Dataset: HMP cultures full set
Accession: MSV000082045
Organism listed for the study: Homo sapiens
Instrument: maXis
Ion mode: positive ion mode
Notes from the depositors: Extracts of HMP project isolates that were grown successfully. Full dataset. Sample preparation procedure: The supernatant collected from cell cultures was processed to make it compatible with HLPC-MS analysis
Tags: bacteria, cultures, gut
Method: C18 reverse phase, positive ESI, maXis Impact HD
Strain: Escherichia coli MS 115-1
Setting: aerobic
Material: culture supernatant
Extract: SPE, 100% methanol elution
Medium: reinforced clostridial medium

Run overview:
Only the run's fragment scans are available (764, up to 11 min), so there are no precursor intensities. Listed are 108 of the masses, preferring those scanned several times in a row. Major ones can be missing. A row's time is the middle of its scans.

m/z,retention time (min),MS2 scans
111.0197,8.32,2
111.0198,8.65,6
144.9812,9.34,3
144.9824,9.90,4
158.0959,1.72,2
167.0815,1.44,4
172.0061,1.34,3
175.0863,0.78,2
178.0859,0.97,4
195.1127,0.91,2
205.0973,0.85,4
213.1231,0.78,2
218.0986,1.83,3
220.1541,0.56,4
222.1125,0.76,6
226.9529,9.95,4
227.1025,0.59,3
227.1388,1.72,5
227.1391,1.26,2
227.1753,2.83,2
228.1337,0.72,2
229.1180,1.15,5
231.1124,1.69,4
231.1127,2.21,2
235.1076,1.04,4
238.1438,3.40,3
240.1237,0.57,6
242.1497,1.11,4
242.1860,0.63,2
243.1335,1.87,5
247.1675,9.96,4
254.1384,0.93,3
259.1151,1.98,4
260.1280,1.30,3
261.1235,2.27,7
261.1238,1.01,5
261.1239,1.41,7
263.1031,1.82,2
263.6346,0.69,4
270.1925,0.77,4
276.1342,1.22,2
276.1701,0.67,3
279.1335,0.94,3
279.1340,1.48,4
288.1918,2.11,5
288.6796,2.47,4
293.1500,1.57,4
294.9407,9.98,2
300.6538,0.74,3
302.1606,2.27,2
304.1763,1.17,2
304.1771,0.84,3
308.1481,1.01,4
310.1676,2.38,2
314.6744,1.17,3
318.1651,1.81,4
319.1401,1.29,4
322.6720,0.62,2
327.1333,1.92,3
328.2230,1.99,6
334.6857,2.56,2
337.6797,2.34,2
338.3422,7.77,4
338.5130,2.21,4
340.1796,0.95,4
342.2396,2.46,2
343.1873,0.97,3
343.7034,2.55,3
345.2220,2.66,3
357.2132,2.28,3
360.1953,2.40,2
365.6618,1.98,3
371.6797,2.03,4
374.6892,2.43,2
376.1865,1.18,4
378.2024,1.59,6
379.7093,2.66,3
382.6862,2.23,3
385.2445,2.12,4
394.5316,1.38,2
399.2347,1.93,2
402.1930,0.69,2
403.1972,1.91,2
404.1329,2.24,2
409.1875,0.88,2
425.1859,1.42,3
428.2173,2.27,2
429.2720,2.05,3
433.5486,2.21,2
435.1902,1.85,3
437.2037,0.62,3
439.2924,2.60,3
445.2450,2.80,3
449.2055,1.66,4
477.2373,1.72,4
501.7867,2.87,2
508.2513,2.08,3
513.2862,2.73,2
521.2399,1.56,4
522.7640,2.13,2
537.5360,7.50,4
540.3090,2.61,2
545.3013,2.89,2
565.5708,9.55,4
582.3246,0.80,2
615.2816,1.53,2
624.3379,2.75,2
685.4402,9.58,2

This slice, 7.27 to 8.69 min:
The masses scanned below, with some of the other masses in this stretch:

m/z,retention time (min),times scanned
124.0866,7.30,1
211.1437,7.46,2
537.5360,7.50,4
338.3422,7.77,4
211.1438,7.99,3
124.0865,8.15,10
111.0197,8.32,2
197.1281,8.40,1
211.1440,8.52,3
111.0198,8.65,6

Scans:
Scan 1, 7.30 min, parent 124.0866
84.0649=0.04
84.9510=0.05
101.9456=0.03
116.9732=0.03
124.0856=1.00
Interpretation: Ion formula probably C6H10N3+.

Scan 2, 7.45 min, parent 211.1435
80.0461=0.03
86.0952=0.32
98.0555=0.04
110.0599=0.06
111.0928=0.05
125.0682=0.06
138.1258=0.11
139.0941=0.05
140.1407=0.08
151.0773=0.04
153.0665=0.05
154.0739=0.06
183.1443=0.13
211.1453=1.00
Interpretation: Likely formula C11H18N2O2 ([M+H]+, ion C11H19N2O2+).

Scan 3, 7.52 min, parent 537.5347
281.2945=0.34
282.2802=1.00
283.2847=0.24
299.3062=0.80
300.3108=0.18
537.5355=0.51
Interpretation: Tentatively N-[2-(hexadecanoylamino)ethyl]hexadecanamide, CCCCCCCCCCCCCCCC(=O)NCCNC(=O)CCCCCCCCCCCCCCC or a related isomer (C34H68N2O2, [M+H]+). Confidence 0.67. Likely class: Fatty Acyls.
Peaks: 537.5355: precursor; 299.3062: C18H39N2O+; 282.2802: C18H36NO+; 281.2945: C18H37N2+

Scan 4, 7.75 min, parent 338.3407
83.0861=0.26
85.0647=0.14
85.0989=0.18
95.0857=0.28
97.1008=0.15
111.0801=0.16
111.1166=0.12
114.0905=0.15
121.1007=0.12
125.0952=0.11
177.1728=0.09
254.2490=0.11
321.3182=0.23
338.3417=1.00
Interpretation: A weak lead: FA 22:1 amide, C22H43NO, [M+H]+.

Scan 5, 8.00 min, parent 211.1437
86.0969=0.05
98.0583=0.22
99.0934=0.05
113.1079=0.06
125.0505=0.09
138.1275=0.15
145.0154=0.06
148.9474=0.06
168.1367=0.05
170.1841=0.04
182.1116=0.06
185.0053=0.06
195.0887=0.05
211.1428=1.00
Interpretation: Likely formula C11H18N2O2 ([M+H]+, ion C11H19N2O2+).

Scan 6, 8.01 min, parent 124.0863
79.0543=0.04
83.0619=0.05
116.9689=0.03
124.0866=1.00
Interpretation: Ion formula probably C6H10N3+.

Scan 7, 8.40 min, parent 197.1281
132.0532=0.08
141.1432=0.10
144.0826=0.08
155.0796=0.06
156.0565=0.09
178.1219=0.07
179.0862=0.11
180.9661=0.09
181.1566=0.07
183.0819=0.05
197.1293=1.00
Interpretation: Ion formula probably C10H17N2O2+. This scan alone may not settle the call.

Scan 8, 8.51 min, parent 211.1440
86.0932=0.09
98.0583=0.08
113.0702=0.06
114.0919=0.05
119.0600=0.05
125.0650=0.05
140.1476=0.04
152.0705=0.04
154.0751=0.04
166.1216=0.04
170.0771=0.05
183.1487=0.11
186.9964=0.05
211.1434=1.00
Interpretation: Tentatively Cyclo(proline-leucine), CC(C)CC1NC(=O)C2CCCN2C1=O or a related isomer (C11H18N2O2, [M+H]+).

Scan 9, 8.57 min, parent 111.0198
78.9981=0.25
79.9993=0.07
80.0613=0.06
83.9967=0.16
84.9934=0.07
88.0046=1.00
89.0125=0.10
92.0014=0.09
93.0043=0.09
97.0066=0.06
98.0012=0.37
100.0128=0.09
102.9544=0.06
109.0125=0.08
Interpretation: Ion formula probably C2H8O3P+. This scan alone may not settle the call. Some main peaks are unassigned, so the spectrum may be mixed.

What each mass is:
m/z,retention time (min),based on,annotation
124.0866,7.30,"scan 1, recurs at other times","tentatively C6H10N3+ (perhaps background, or a peak's tail)"
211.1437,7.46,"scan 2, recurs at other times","probably C11H18N2O2 [M+H]+ (perhaps background, or a peak's tail)"
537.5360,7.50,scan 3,"tentatively N-[2-(hexadecanoylamino)ethyl]hexadecanamide or an isomer, C34H68N2O2 [M+H]+, usually a lab contaminant"
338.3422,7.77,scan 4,"tentatively FA 22:1 amide, C22H43NO [M+H]+, usually a lab contaminant"
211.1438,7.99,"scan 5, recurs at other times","probably C11H18N2O2 [M+H]+ (perhaps background, or a peak's tail)"
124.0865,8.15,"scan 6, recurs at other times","tentatively C6H10N3+ (perhaps background, or a peak's tail)"
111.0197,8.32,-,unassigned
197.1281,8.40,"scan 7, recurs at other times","tentatively C10H17N2O2+ (perhaps background, or a peak's tail)"
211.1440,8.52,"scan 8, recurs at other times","tentatively Cyclo(proline-leucine) or an isomer, C11H18N2O2 [M+H]+ (perhaps background, or a peak's tail)"
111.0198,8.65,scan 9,tentatively C2H8O3P+ (the spectrum may be mixed)